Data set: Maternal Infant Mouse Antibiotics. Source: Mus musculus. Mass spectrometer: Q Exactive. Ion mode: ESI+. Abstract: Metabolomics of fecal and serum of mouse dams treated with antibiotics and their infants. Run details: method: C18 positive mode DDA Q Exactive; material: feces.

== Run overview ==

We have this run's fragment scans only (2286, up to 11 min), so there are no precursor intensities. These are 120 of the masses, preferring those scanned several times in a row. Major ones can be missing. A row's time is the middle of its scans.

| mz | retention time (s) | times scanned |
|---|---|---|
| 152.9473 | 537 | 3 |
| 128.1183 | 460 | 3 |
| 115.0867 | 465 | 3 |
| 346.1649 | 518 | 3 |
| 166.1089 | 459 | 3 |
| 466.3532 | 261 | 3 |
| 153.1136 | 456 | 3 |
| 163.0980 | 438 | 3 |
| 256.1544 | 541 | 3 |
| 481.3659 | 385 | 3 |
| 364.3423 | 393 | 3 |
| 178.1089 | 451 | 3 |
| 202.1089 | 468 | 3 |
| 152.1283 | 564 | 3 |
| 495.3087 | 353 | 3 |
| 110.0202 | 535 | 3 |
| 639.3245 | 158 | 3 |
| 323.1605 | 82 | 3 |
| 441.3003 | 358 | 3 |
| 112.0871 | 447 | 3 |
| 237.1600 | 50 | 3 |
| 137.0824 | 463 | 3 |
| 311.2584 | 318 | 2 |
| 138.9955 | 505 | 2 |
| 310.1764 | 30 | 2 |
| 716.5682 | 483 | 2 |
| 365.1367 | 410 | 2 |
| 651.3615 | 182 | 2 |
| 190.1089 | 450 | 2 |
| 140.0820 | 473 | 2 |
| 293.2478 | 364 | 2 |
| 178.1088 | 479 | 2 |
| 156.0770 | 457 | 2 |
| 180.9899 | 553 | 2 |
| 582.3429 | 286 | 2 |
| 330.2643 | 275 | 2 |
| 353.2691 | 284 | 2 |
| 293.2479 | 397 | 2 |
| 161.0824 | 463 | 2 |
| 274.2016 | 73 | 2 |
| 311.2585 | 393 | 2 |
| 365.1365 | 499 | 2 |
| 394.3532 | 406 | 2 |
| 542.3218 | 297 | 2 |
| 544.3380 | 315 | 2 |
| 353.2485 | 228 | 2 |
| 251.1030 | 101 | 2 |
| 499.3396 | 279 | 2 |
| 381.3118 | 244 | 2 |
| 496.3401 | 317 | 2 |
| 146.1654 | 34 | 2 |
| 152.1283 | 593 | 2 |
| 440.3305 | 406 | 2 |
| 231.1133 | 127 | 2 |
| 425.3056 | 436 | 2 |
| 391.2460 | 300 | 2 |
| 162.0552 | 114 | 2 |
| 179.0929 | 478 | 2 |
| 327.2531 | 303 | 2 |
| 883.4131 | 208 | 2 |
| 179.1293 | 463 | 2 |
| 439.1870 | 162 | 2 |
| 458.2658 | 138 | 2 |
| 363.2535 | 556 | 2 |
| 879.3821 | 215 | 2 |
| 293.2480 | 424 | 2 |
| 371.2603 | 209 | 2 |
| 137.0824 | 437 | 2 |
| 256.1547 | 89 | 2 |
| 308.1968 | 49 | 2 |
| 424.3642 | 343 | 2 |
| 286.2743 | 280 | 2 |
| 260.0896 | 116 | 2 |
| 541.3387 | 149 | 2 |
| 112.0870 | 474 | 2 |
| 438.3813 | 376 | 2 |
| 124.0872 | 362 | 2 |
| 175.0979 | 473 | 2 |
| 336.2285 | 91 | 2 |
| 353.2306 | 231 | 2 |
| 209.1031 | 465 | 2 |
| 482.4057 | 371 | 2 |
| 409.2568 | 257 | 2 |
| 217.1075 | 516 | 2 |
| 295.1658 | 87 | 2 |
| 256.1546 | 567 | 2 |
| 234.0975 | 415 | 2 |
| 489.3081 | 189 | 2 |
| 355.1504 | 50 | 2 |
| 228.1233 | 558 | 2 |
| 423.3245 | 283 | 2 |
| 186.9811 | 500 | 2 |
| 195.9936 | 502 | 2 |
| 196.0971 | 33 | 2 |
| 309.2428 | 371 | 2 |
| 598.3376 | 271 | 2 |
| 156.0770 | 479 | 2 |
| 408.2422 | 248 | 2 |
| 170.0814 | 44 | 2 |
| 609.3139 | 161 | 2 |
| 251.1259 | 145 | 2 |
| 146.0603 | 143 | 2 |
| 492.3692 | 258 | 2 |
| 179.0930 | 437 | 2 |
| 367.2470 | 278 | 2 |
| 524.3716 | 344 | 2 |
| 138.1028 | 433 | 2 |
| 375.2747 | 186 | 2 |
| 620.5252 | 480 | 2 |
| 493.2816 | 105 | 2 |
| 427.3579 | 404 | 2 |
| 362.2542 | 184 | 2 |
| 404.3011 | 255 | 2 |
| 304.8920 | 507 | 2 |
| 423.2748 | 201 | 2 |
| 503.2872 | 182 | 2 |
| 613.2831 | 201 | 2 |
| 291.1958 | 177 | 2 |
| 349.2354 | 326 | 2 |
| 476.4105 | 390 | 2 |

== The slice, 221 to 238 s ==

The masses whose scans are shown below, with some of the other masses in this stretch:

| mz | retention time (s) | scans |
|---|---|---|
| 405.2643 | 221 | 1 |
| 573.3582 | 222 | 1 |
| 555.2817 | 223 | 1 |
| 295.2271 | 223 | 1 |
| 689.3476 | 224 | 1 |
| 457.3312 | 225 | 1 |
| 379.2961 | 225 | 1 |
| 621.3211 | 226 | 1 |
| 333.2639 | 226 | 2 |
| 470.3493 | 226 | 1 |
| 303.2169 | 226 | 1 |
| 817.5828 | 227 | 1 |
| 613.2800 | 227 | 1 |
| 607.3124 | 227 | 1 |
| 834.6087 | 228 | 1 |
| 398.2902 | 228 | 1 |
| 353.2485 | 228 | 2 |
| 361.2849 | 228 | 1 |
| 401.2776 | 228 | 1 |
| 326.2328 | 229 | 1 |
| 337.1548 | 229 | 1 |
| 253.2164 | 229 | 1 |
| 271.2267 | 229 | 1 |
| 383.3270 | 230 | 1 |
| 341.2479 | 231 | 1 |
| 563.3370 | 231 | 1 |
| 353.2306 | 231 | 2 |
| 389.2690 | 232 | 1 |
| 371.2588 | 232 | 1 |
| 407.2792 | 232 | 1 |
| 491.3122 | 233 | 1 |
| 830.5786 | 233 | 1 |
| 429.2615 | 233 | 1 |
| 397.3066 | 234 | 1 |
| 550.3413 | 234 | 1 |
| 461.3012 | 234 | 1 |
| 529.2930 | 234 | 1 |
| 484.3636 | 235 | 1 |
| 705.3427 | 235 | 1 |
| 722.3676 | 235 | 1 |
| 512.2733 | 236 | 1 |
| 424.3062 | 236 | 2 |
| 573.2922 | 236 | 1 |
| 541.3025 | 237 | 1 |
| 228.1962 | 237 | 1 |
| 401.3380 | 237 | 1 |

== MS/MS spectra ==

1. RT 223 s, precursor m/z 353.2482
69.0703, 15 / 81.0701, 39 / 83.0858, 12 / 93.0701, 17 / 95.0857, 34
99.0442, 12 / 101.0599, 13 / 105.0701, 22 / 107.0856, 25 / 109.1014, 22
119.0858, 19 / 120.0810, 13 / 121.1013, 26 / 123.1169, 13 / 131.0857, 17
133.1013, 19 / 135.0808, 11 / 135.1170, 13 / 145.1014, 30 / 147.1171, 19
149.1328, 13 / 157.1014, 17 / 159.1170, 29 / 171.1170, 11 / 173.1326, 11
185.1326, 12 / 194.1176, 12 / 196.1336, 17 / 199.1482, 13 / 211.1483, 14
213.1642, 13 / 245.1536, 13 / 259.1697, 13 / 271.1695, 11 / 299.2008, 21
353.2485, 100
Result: The ion is best explained as C24H33O2+.
Fragment ions: 69.0703 = C5H9+ | 81.0701 = C6H9+ | 83.0858 = C6H11+ | 93.0701 = C7H9+ | 95.0857 = C7H11+ | 99.0442 = C5H7O2+ | 101.0599 = C5H9O2+ | 105.0701 = C8H9+ | 107.0856 = C8H11+ | 109.1014 = C8H13+ | 119.0858 = C9H11+ | 123.1169 = C9H15+ | 131.0857 = C10H11+ | 133.1013 = C10H13+ | 135.0808 = C9H11O+ | 135.1170 = C10H15+ | 145.1014 = C11H13+ | 147.1171 = C11H15+ | 149.1328 = C11H17+ | 157.1014 = C12H13+ | 159.1170 = C12H15+ | 171.1170 = C13H15+ | 173.1326 = C13H17+ | 185.1326 = C14H17+ | 199.1482 = C15H19+ | 211.1483 = C16H19+ | 213.1642 = C16H21+ | 245.1536 = C16H21O2+ | 259.1697 = C17H23O2+ | 271.1695 = C18H23O2+ | 299.2008 = C20H27O2+ | 353.2485 = C24H33O2+ (precursor)

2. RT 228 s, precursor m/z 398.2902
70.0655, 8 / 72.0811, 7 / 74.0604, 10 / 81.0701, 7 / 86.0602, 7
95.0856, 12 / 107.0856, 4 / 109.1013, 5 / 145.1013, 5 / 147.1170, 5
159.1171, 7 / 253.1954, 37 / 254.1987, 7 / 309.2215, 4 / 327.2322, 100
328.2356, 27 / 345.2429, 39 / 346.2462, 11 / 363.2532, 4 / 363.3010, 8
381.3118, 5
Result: Likely formula C22H36O5 ([M+NH4]+, ion C22H40NO5+). Likely class: Steroids and steroid derivatives.
Ranked candidates for C22H36O5 [M+NH4]+: Bisnorcholic acid, CC(C(=O)O)C1CCC2C3C(O)CC4CC(O)CCC4(C)C3CC(O)C12C (19%) | Dinoravicholic acid, CC(C(=O)O)C1C(O)CC2C3C(O)CC4CC(O)CCC4(C)C3CCC21C (5%) | CC12CCC(O)CC1CC(O)C1C3CCC(CCCC(=O)O)C3C(O)CC12 (5%) | Dinorhyocholic acid, CC(C(=O)O)C1CCC2C3C(O)C(O)C4CC(O)CCC4(C)C3CCC12C (3%) | CC(C(=O)O)C1CCC2C3CCC4CC(O)(O)CCC4(C)C3CC(O)C12C (3%) | other (65%)
Fragment ions: 81.0701 = C6H9+ | 95.0856 = C7H11+ | 107.0856 = C8H11+ | 109.1013 = C8H13+ | 145.1013 = C11H13+ | 147.1170 = C11H15+ | 159.1171 = C12H15+ | 253.1954 = C19H25+ | 309.2215 = C22H29O+ | 327.2322 = C22H31O2+ | 345.2429 = C22H33O3+ | 363.2532 = C22H35O4+

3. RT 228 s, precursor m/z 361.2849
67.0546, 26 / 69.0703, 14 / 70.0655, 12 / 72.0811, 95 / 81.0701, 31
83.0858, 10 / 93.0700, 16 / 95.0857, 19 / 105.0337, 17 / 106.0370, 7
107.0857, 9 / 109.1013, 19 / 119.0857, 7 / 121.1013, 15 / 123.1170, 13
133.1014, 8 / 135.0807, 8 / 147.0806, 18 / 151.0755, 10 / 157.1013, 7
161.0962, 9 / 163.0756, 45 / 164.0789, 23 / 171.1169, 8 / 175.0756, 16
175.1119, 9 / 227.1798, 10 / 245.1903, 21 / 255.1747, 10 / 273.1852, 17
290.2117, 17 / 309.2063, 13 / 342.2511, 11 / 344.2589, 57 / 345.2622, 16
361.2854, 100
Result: Ion formula probably C22H37N2O2+.
Fragment ions: 67.0546 = C5H7+ | 69.0703 = C5H9+ | 70.0655 = C4H8N+ | 72.0811 = C4H10N+ | 81.0701 = C6H9+ | 83.0858 = C6H11+ | 93.0700 = C7H9+ | 95.0857 = C7H11+ | 105.0337 = C7H5O+ | 107.0857 = C8H11+ | 109.1013 = C8H13+ | 119.0857 = C9H11+ | 123.1170 = C9H15+ | 133.1014 = C10H13+ | 135.0807 = C9H11O+ | 147.0806 = C10H11O+ | 151.0755 = C9H11O2+ | 157.1013 = C12H13+ | 161.0962 = C11H13O+ | 163.0756 = C10H11O2+ | 171.1169 = C13H15+ | 175.0756 = C11H11O2+ | 175.1119 = C12H15O+ | 227.1798 = C17H23+ | 245.1903 = C17H25O+ | 273.1852 = C18H25O2+ | 290.2117 = C18H28NO2+ | 344.2589 = C22H34NO2+ | 361.2854 = C22H37N2O2+ (precursor)

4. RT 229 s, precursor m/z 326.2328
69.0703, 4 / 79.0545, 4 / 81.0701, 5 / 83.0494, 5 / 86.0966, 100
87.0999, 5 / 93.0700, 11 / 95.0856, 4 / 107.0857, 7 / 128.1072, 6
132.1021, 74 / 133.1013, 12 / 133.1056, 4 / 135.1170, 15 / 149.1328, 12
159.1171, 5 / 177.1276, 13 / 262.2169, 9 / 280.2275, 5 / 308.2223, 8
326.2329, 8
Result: Level 3: related to the [M+H]+ ion of 3-hydroxylauroyl leucine, CCCCCCCCCC(O)CC(=O)NC(CC(C)C)C(=O)O, with -H4 (-4.0313 Da). Ion C18H32NO4+, neutral C18H31NO4. Most simply four fewer hydrogens (two more double bonds or rings), position undetermined. The scaffold is a hypothesis.
Fragment ions: 69.0703 = C5H9+ | 79.0545 = C6H7+ | 81.0701 = C6H9+ | 86.0966 = C5H12N+ | 93.0700 = C7H9+ | 95.0856 = C7H11+ | 107.0857 = C8H11+ | 132.1021 = C6H14NO2+ | 159.1171 = C12H15+ | 177.1276 = C12H17O+ | 262.2169 = C17H28NO+ | 280.2275 = C17H30NO2+ | 308.2223 = C18H30NO3+ | 326.2329 = C18H32NO4+ (precursor)

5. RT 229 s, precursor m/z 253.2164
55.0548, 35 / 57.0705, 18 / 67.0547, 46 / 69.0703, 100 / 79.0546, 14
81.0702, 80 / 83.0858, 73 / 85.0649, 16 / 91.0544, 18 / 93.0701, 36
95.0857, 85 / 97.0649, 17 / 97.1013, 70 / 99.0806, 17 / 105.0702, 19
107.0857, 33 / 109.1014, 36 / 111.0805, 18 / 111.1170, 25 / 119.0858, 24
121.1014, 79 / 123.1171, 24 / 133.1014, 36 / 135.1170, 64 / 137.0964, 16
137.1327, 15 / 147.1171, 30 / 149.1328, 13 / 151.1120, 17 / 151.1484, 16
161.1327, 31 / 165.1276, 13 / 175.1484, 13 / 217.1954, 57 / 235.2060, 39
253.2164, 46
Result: Ion formula C16H29O2+; adduct and structure open. Likely class: Fatty Acyls.
Fragment ions: 55.0548 = C4H7+ | 57.0705 = C4H9+ | 67.0547 = C5H7+ | 69.0703 = C5H9+ | 79.0546 = C6H7+ | 81.0702 = C6H9+ | 83.0858 = C6H11+ | 85.0649 = C5H9O+ | 91.0544 = C7H7+ | 93.0701 = C7H9+ | 95.0857 = C7H11+ | 97.0649 = C6H9O+ | 97.1013 = C7H13+ | 99.0806 = C6H11O+ | 105.0702 = C8H9+ | 107.0857 = C8H11+ | 109.1014 = C8H13+ | 111.0805 = C7H11O+ | 111.1170 = C8H15+ | 119.0858 = C9H11+ | 123.1171 = C9H15+ | 133.1014 = C10H13+ | 135.1170 = C10H15+ | 137.0964 = C9H13O+ | 137.1327 = C10H17+ | 149.1328 = C11H17+ | 151.1120 = C10H15O+ | 151.1484 = C11H19+ | 165.1276 = C11H17O+ | 175.1484 = C13H19+ | 217.1954 = C16H25+ | 235.2060 = C16H27O+ | 253.2164 = C16H29O2+ (precursor)

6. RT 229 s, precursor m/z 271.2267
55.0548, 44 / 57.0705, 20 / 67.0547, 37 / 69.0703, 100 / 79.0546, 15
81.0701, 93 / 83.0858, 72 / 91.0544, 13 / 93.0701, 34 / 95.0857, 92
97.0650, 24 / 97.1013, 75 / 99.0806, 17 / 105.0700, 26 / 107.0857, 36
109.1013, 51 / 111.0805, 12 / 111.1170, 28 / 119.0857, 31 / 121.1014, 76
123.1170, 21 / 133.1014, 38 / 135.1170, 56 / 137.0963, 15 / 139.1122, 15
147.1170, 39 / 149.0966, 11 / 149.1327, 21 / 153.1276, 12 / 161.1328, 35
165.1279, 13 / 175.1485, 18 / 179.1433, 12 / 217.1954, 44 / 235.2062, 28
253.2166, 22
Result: Ion formula C16H31O3+; adduct and structure open. Likely class: Fatty Acyls.
Fragment ions: 55.0548 = C4H7+ | 57.0705 = C4H9+ | 67.0547 = C5H7+ | 69.0703 = C5H9+ | 79.0546 = C6H7+ | 81.0701 = C6H9+ | 83.0858 = C6H11+ | 91.0544 = C7H7+ | 93.0701 = C7H9+ | 95.0857 = C7H11+ | 97.0650 = C6H9O+ | 97.1013 = C7H13+ | 99.0806 = C6H11O+ | 105.0700 = C8H9+ | 107.0857 = C8H11+ | 109.1013 = C8H13+ | 111.0805 = C7H11O+ | 111.1170 = C8H15+ | 119.0857 = C9H11+ | 123.1170 = C9H15+ | 133.1014 = C10H13+ | 135.1170 = C10H15+ | 137.0963 = C9H13O+ | 139.1122 = C9H15O+ | 147.1170 = C11H15+ | 149.0966 = C10H13O+ | 149.1327 = C11H17+ | 153.1276 = C10H17O+ | 175.1485 = C13H19+ | 217.1954 = C16H25+ | 235.2062 = C16H27O+ | 253.2166 = C16H29O2+

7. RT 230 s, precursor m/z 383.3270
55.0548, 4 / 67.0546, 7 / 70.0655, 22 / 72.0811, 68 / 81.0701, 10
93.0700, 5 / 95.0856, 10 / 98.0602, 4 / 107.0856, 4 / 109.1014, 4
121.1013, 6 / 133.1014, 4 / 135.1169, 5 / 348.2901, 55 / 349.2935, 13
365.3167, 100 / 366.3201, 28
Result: Likely formula C22H42N2O3 ([M+H]+, ion C22H43N2O3+).
Fragment ions: 55.0548 = C4H7+ | 67.0546 = C5H7+ | 70.0655 = C4H8N+ | 72.0811 = C4H10N+ | 81.0701 = C6H9+ | 93.0700 = C7H9+ | 95.0856 = C7H11+ | 98.0602 = C5H8NO+ | 107.0856 = C8H11+ | 109.1014 = C8H13+ | 133.1014 = C10H13+ | 135.1169 = C10H15+ | 348.2901 = C22H38NO2+ | 365.3167 = C22H41N2O2+

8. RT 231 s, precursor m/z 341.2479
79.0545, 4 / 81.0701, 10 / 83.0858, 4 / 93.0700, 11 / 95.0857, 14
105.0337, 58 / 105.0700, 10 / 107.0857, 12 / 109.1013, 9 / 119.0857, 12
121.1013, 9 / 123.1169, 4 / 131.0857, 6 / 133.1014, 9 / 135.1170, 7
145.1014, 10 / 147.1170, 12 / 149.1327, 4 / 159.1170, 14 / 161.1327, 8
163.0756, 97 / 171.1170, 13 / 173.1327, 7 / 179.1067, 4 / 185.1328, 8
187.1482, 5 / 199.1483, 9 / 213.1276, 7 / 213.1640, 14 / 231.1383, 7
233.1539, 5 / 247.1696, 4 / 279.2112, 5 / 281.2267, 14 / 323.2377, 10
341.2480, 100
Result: Ion formula C23H33O2+; adduct and structure open. Likely class: Steroids and steroid derivatives.
Fragment ions: 79.0545 = C6H7+ | 81.0701 = C6H9+ | 83.0858 = C6H11+ | 93.0700 = C7H9+ | 95.0857 = C7H11+ | 105.0337 = C7H5O+ | 105.0700 = C8H9+ | 107.0857 = C8H11+ | 109.1013 = C8H13+ | 119.0857 = C9H11+ | 123.1169 = C9H15+ | 131.0857 = C10H11+ | 133.1014 = C10H13+ | 135.1170 = C10H15+ | 145.1014 = C11H13+ | 147.1170 = C11H15+ | 149.1327 = C11H17+ | 159.1170 = C12H15+ | 161.1327 = C12H17+ | 163.0756 = C10H11O2+ | 171.1170 = C13H15+ | 173.1327 = C13H17+ | 179.1067 = C11H15O2+ | 185.1328 = C14H17+ | 187.1482 = C14H19+ | 199.1483 = C15H19+ | 213.1276 = C15H17O+ | 213.1640 = C16H21+ | 231.1383 = C15H19O2+ | 233.1539 = C15H21O2+ | 247.1696 = C16H23O2+ | 279.2112 = C21H27+ | 281.2267 = C21H29+ | 323.2377 = C23H31O+ | 341.2480 = C23H33O2+ (precursor)

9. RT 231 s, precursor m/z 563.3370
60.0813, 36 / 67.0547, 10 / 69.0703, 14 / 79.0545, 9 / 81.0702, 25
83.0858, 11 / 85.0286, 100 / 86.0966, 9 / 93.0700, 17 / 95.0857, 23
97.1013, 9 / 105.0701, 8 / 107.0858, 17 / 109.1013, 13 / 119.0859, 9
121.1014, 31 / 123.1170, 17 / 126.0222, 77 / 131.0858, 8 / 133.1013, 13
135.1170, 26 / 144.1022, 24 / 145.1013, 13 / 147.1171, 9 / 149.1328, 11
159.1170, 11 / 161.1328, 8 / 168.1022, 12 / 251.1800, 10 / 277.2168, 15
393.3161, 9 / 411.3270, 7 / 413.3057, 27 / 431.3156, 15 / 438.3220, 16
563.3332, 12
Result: Likely formula C27H50N2O8S ([M+H]+, ion C27H51N2O8S+).
Ranked candidates for C27H50N2O8S [M+H]+: C[N+](C)(C)CC(CC(=O)[O-])OC(=O)CCCCCCCC=CCCCCCCCC(=O)NCCS(=O)(=O)O (in silico) (19%) | other (81%)
Fragment ions: 60.0813 = C3H10N+ | 67.0547 = C5H7+ | 69.0703 = C5H9+ | 79.0545 = C6H7+ | 81.0702 = C6H9+ | 83.0858 = C6H11+ | 85.0286 = C4H5O2+ | 86.0966 = C5H12N+ | 93.0700 = C7H9+ | 95.0857 = C7H11+ | 97.1013 = C7H13+ | 105.0701 = C8H9+ | 107.0858 = C8H11+ | 109.1013 = C8H13+ | 119.0859 = C9H11+ | 123.1170 = C9H15+ | 126.0222 = C2H8NO3S+ | 131.0858 = C10H11+ | 133.1013 = C10H13+ | 135.1170 = C10H15+ | 144.1022 = C7H14NO2+ | 145.1013 = C11H13+ | 147.1171 = C11H15+ | 149.1328 = C11H17+ | 159.1170 = C12H15+ | 161.1328 = C12H17+ | 168.1022 = C9H14NO2+ | 277.2168 = C18H29O2+ | 393.3161 = C20H45N2O3S+ | 438.3220 = C25H44NO5+ | 563.3332 = C27H51N2O8S+ (precursor)

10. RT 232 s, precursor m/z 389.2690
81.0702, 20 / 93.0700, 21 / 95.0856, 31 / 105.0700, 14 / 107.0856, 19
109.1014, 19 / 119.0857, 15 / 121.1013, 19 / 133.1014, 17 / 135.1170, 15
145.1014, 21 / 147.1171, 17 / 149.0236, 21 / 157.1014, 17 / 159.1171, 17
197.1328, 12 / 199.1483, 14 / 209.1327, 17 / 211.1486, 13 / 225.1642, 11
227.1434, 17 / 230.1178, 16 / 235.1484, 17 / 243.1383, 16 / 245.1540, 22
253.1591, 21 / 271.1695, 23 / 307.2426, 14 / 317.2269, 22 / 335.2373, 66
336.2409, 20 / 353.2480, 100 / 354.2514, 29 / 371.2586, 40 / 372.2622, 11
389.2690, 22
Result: Ion formula C24H37O4+; adduct and structure open.
Fragment ions: 81.0702 = C6H9+ | 93.0700 = C7H9+ | 95.0856 = C7H11+ | 105.0700 = C8H9+ | 107.0856 = C8H11+ | 109.1014 = C8H13+ | 119.0857 = C9H11+ | 133.1014 = C10H13+ | 135.1170 = C10H15+ | 145.1014 = C11H13+ | 147.1171 = C11H15+ | 149.0236 = C8H5O3+ | 157.1014 = C12H13+ | 159.1171 = C12H15+ | 197.1328 = C15H17+ | 199.1483 = C15H19+ | 209.1327 = C16H17+ | 211.1486 = C16H19+ | 225.1642 = C17H21+ | 227.1434 = C16H19O+ | 243.1383 = C16H19O2+ | 245.1540 = C16H21O2+ | 271.1695 = C18H23O2+ | 307.2426 = C23H31+ | 317.2269 = C24H29+ | 335.2373 = C24H31O+ | 353.2480 = C24H33O2+ | 371.2586 = C24H35O3+ | 389.2690 = C24H37O4+ (precursor)

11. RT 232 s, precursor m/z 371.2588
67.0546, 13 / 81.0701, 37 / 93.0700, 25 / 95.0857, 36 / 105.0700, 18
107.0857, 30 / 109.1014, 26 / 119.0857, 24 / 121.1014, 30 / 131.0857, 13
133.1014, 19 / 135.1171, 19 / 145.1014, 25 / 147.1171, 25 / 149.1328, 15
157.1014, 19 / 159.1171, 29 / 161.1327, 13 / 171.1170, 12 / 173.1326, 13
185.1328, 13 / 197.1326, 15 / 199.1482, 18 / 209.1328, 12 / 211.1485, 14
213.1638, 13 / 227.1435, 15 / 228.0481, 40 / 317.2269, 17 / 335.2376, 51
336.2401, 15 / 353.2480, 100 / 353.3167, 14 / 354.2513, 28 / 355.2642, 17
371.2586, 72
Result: Ion formula C24H35O3+; adduct and structure open. Likely class: Steroids and steroid derivatives.
Fragment ions: 67.0546 = C5H7+ | 81.0701 = C6H9+ | 93.0700 = C7H9+ | 95.0857 = C7H11+ | 105.0700 = C8H9+ | 107.0857 = C8H11+ | 109.1014 = C8H13+ | 119.0857 = C9H11+ | 131.0857 = C10H11+ | 133.1014 = C10H13+ | 135.1171 = C10H15+ | 145.1014 = C11H13+ | 147.1171 = C11H15+ | 149.1328 = C11H17+ | 157.1014 = C12H13+ | 159.1171 = C12H15+ | 161.1327 = C12H17+ | 171.1170 = C13H15+ | 173.1326 = C13H17+ | 185.1328 = C14H17+ | 197.1326 = C15H17+ | 199.1482 = C15H19+ | 209.1328 = C16H17+ | 211.1485 = C16H19+ | 213.1638 = C16H21+ | 227.1435 = C16H19O+ | 317.2269 = C24H29+ | 335.2376 = C24H31O+ | 353.2480 = C24H33O2+ | 371.2586 = C24H35O3+ (precursor)

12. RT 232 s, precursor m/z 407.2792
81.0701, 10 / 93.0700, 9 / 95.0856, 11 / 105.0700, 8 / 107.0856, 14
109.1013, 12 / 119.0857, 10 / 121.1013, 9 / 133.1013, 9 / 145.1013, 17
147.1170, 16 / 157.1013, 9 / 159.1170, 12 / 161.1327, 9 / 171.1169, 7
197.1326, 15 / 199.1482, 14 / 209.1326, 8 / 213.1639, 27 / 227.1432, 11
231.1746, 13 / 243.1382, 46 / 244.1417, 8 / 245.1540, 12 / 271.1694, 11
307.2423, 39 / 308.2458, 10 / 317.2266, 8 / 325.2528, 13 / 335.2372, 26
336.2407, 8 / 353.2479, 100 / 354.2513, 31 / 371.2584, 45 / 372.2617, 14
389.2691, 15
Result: [M+H]+ of 3-alpha-7-beta-12-keto (C24H38O5); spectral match. CC(CCC(=O)O)C1CCC2C3C(O)CC4CC(O)CCC4(C)C3CC(=O)C12C Regioisomers cannot be ruled out by MS2. Class: Steroids and steroid derivatives.
Fragment ions: 81.0701 = C6H9+ | 93.0700 = C7H9+ | 95.0856 = C7H11+ | 105.0700 = C8H9+ | 107.0856 = C8H11+ | 109.1013 = C8H13+ | 119.0857 = C9H11+ | 133.1013 = C10H13+ | 145.1013 = C11H13+ | 147.1170 = C11H15+ | 157.1013 = C12H13+ | 159.1170 = C12H15+ | 161.1327 = C12H17+ | 171.1169 = C13H15+ | 197.1326 = C15H17+ | 199.1482 = C15H19+ | 209.1326 = C16H17+ | 213.1639 = C16H21+ | 231.1746 = C16H23O+ | 245.1540 = C16H21O2+ | 307.2423 = C23H31+ | 317.2266 = C24H29+ | 325.2528 = C23H33O+ | 335.2372 = C24H31O+ | 353.2479 = C24H33O2+ | 371.2584 = C24H35O3+ | 389.2691 = C24H37O4+

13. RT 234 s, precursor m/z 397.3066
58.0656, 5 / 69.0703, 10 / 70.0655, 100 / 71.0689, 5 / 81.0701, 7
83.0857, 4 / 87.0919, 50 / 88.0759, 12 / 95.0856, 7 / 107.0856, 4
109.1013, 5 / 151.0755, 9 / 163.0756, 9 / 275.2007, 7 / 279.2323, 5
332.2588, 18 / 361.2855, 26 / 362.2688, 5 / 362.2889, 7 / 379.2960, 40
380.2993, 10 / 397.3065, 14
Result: Ion formula probably C22H41N2O4+.
Fragment ions: 58.0656 = C3H8N+ | 69.0703 = C5H9+ | 70.0655 = C4H8N+ | 81.0701 = C6H9+ | 83.0857 = C6H11+ | 87.0919 = C4H11N2+ | 88.0759 = C4H10NO+ | 95.0856 = C7H11+ | 107.0856 = C8H11+ | 109.1013 = C8H13+ | 151.0755 = C9H11O2+ | 163.0756 = C10H11O2+ | 279.2323 = C18H31O2+ | 332.2588 = C21H34NO2+ | 361.2855 = C22H37N2O2+ | 362.2688 = C22H36NO3+ | 379.2960 = C22H39N2O3+ | 397.3065 = C22H41N2O4+ (precursor)

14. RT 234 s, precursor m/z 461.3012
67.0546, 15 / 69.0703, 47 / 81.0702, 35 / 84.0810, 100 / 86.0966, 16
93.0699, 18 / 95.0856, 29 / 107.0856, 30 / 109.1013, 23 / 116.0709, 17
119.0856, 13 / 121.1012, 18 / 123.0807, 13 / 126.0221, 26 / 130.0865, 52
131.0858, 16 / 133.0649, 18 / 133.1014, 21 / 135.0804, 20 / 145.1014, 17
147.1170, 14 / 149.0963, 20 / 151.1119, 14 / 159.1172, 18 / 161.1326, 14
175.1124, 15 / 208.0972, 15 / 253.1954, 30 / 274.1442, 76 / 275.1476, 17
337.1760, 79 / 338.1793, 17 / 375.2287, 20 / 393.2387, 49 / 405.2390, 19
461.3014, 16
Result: Ion formula C26H41N2O5+; adduct and structure open.
Fragment ions: 67.0546 = C5H7+ | 69.0703 = C5H9+ | 81.0702 = C6H9+ | 84.0810 = C5H10N+ | 86.0966 = C5H12N+ | 93.0699 = C7H9+ | 95.0856 = C7H11+ | 107.0856 = C8H11+ | 109.1013 = C8H13+ | 116.0709 = C5H10NO2+ | 119.0856 = C9H11+ | 123.0807 = C8H11O+ | 130.0865 = C6H12NO2+ | 131.0858 = C10H11+ | 133.0649 = C9H9O+ | 133.1014 = C10H13+ | 135.0804 = C9H11O+ | 145.1014 = C11H13+ | 147.1170 = C11H15+ | 149.0963 = C10H13O+ | 151.1119 = C10H15O+ | 159.1172 = C12H15+ | 161.1326 = C12H17+ | 175.1124 = C12H15O+ | 208.0972 = C11H14NO3+ | 253.1954 = C19H25+ | 274.1442 = C16H20NO3+ | 337.1760 = C17H25N2O5+ | 375.2287 = C21H31N2O4+ | 393.2387 = C21H33N2O5+ | 405.2390 = C22H33N2O5+ | 461.3014 = C26H41N2O5+ (precursor)

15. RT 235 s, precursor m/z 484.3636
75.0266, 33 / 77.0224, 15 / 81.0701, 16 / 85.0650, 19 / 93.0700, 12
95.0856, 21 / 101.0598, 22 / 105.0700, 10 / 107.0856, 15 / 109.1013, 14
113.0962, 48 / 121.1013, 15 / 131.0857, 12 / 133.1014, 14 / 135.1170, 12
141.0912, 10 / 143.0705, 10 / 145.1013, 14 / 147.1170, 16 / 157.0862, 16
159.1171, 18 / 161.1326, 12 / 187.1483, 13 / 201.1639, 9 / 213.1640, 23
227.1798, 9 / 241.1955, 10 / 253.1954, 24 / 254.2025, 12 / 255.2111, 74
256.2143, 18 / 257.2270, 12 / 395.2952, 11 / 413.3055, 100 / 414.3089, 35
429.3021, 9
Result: Likely formula C27H46O6 ([M+NH4]+, ion C27H50NO6+). Likely class: Steroids and steroid derivatives.
Ranked candidates for C27H46O6 [M+NH4]+: CC(CCC(O)C(C)C1C(O)CC2C3C(O)CC4CC(O)CCC4(C)C3CCC21C)C(=O)O (20%) | CC(CCC(O)C(C)C(=O)O)C1C(O)CC2C3C(O)CC4CC(O)CCC4(C)C3CCC21C (7%) | other (73%)
Fragment ions: 81.0701 = C6H9+ | 85.0650 = C5H9O+ | 93.0700 = C7H9+ | 95.0856 = C7H11+ | 101.0598 = C5H9O2+ | 105.0700 = C8H9+ | 107.0856 = C8H11+ | 109.1013 = C8H13+ | 113.0962 = C7H13O+ | 131.0857 = C10H11+ | 133.1014 = C10H13+ | 135.1170 = C10H15+ | 141.0912 = C8H13O2+ | 143.0705 = C7H11O3+ | 145.1013 = C11H13+ | 147.1170 = C11H15+ | 157.0862 = C8H13O3+ | 159.1171 = C12H15+ | 161.1326 = C12H17+ | 187.1483 = C14H19+ | 201.1639 = C15H21+ | 213.1640 = C16H21+ | 227.1798 = C17H23+ | 241.1955 = C18H25+ | 253.1954 = C19H25+ | 254.2025 = C19H26+• | 255.2111 = C19H27+ | 257.2270 = C19H29+ | 395.2952 = C27H39O2+ | 413.3055 = C27H41O3+

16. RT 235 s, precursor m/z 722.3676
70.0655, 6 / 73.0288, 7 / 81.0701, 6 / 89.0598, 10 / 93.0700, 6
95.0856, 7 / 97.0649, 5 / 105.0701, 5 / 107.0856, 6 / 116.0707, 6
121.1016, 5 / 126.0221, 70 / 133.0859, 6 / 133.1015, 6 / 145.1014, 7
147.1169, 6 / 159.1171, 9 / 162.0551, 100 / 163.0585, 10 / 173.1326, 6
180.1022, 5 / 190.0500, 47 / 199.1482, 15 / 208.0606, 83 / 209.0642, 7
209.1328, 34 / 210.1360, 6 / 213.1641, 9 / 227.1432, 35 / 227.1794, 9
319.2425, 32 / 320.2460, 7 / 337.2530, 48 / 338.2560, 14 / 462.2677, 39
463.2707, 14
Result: Low-mass fragments fit 173.1326 C13H17+, 159.1171 C12H15+, 147.1169 C11H15+, 145.1014 C11H13+, 133.1015 C10H13+, 133.0859 C6H13O3+, 116.0707 C5H10NO2+, 107.0856 C8H11+, 105.0701 C8H9+, 97.0649 C6H9O+, 95.0856 C7H11+, 93.0700 C7H9+, 89.0598 C4H9O2+, 81.0701 C6H9+, 73.0288 C3H5O2+, 70.0655 C4H8N+.

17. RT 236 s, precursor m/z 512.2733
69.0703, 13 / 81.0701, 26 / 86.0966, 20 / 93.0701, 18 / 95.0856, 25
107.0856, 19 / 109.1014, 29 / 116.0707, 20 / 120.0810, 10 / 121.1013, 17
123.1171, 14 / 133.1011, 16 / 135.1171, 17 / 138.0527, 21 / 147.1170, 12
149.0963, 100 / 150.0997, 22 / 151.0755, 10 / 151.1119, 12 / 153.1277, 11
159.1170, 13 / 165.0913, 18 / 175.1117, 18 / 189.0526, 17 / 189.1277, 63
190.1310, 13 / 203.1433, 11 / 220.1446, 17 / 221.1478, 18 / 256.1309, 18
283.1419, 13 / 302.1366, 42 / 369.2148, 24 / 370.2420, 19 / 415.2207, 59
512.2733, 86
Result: Likely formula C26H39N3O6 ([M+Na]+, ion C26H39N3NaO6+). Another ion of the same compound would help confirm this.
Fragment ions: 69.0703 = C5H9+ | 81.0701 = C6H9+ | 86.0966 = C5H12N+ | 93.0701 = C7H9+ | 95.0856 = C7H11+ | 107.0856 = C8H11+ | 109.1014 = C8H13+ | 116.0707 = C5H10NO2+ | 120.0810 = C8H10N+ | 123.1171 = C9H15+ | 133.1011 = C10H13+ | 135.1171 = C10H15+ | 138.0527 = C5H9NNaO2+ | 147.1170 = C11H15+ | 149.0963 = C10H13O+ | 151.0755 = C9H11O2+ | 151.1119 = C10H15O+ | 153.1277 = C10H17O+ | 159.1170 = C12H15+ | 165.0913 = C10H13O2+ | 175.1117 = C12H15O+ | 189.0526 = C9H10NaO3+ | 189.1277 = C13H17O+ | 203.1433 = C14H19O+ | 220.1446 = C12H18N3O+ | 256.1309 = C14H19NNaO2+ | 283.1419 = C15H20N2NaO2+ | 302.1366 = C15H21NNaO4+ | 369.2148 = C20H30N2NaO3+ | 415.2207 = C21H32N2NaO5+ | 512.2733 = C26H39N3NaO6+ (precursor)

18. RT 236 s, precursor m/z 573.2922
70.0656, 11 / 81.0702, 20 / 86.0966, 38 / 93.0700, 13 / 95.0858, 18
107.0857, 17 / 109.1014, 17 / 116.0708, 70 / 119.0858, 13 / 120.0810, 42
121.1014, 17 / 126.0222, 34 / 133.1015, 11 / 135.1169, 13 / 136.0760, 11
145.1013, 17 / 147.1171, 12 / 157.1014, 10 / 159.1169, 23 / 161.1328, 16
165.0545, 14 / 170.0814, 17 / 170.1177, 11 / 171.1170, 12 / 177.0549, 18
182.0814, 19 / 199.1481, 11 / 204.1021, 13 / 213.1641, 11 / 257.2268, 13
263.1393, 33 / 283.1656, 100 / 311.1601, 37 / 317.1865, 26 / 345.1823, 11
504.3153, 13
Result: Formula candidates: C29H41N4O8+ 0.29. Low-mass fragments fit 171.1170 C13H15+, 170.1177 C9H16NO2+, 170.0814 C8H12NO3+, 161.1328 C12H17+, 159.1169 C12H15+, 157.1014 C12H13+, 147.1171 C11H15+, 145.1013 C11H13+, 136.0760 C8H10NO+, 135.1169 C10H15+, 133.1015 C10H13+, 120.0810 C8H10N+, 119.0858 C9H11+, 116.0708 C5H10NO2+, 109.1014 C8H13+, 107.0857 C8H11+, 95.0858 C7H11+, 93.0700 C7H9+, 86.0966 C5H12N+, 81.0702 C6H9+, 70.0656 C4H8N+. Commonly read as 120.0810 (phenylalanine immonium), 86.0966 (leucine or isoleucine immonium), though other structures fit.

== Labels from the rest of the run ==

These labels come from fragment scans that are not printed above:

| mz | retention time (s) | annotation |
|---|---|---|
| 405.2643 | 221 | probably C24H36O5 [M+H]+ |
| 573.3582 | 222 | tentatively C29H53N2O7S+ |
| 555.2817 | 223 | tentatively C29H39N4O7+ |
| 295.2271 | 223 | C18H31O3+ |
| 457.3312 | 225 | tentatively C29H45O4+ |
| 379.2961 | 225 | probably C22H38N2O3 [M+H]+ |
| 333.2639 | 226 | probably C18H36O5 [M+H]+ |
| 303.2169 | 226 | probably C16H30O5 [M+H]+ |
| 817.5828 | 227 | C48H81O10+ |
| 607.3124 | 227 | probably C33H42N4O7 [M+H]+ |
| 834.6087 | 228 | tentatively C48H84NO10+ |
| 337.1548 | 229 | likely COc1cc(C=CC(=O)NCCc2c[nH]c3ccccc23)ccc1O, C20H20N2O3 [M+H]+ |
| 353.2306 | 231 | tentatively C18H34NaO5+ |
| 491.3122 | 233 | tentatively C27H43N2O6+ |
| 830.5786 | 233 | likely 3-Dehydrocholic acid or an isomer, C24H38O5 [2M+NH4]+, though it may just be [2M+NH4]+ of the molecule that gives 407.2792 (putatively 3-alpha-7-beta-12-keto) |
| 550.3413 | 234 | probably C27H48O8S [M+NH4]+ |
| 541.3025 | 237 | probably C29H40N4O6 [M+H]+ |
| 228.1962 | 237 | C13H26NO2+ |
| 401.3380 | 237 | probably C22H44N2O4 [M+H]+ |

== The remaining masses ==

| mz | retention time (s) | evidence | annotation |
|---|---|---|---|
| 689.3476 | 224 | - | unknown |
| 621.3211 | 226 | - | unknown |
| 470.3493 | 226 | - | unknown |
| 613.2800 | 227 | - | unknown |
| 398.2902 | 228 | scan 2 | probably C22H36O5 [M+NH4]+ |
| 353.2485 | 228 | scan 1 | C24H33O2+ |
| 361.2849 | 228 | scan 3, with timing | probably [M+H-H2O]+ of the molecule that gives 379.2961 (C22H38N2O3) |
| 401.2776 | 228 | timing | probably [M+Na]+ of the molecule that gives 379.2961 (C22H38N2O3) |
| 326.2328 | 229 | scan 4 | probably C18H31NO4 [M+H]+ |
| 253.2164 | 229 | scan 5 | C16H29O2+ |
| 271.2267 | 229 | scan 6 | C16H31O3+ |
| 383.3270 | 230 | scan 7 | probably C22H42N2O3 [M+H]+ |
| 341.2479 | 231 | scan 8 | C23H33O2+ |
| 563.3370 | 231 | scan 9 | probably C27H50N2O8S [M+H]+ |
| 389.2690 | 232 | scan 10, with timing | probably [M+H-H2O]+ of the molecule that gives 407.2792 (putatively 3-alpha-7-beta-12-keto) |
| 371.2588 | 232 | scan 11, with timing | probably [M+H-2H2O]+ of the molecule that gives 407.2792 (putatively 3-alpha-7-beta-12-keto) |
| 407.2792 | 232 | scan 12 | putatively 3-alpha-7-beta-12-keto, C24H38O5 [M+H]+ |
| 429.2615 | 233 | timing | probably [M+Na]+ of the molecule that gives 407.2792 (putatively 3-alpha-7-beta-12-keto) |
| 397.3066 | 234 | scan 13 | tentatively C22H41N2O4+ |
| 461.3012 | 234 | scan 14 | C26H41N2O5+ |
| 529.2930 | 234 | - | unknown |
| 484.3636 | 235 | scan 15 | probably C27H46O6 [M+NH4]+ |
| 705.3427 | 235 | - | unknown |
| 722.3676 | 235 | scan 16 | unknown |
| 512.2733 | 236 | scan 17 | probably C26H39N3O6 [M+Na]+ |
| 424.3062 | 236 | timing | probably [M+NH4]+ of the molecule that gives 407.2792 (putatively 3-alpha-7-beta-12-keto) |
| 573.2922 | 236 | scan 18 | unknown |

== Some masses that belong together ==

- At 225 s, 3 masses probably come from one molecule, C22H38N2O3: 379.2961 [M+H]+, 401.2776 [M+Na]+ and 361.2849 [M+H-H2O]+.
- At 232 s, 5 masses probably come from one molecule, putatively 3-alpha-7-beta-12-keto (C24H38O5): 407.2792 [M+H]+, 429.2615 [M+Na]+, 424.3062 [M+NH4]+, 389.2690 [M+H-H2O]+ and 371.2588 [M+H-2H2O]+.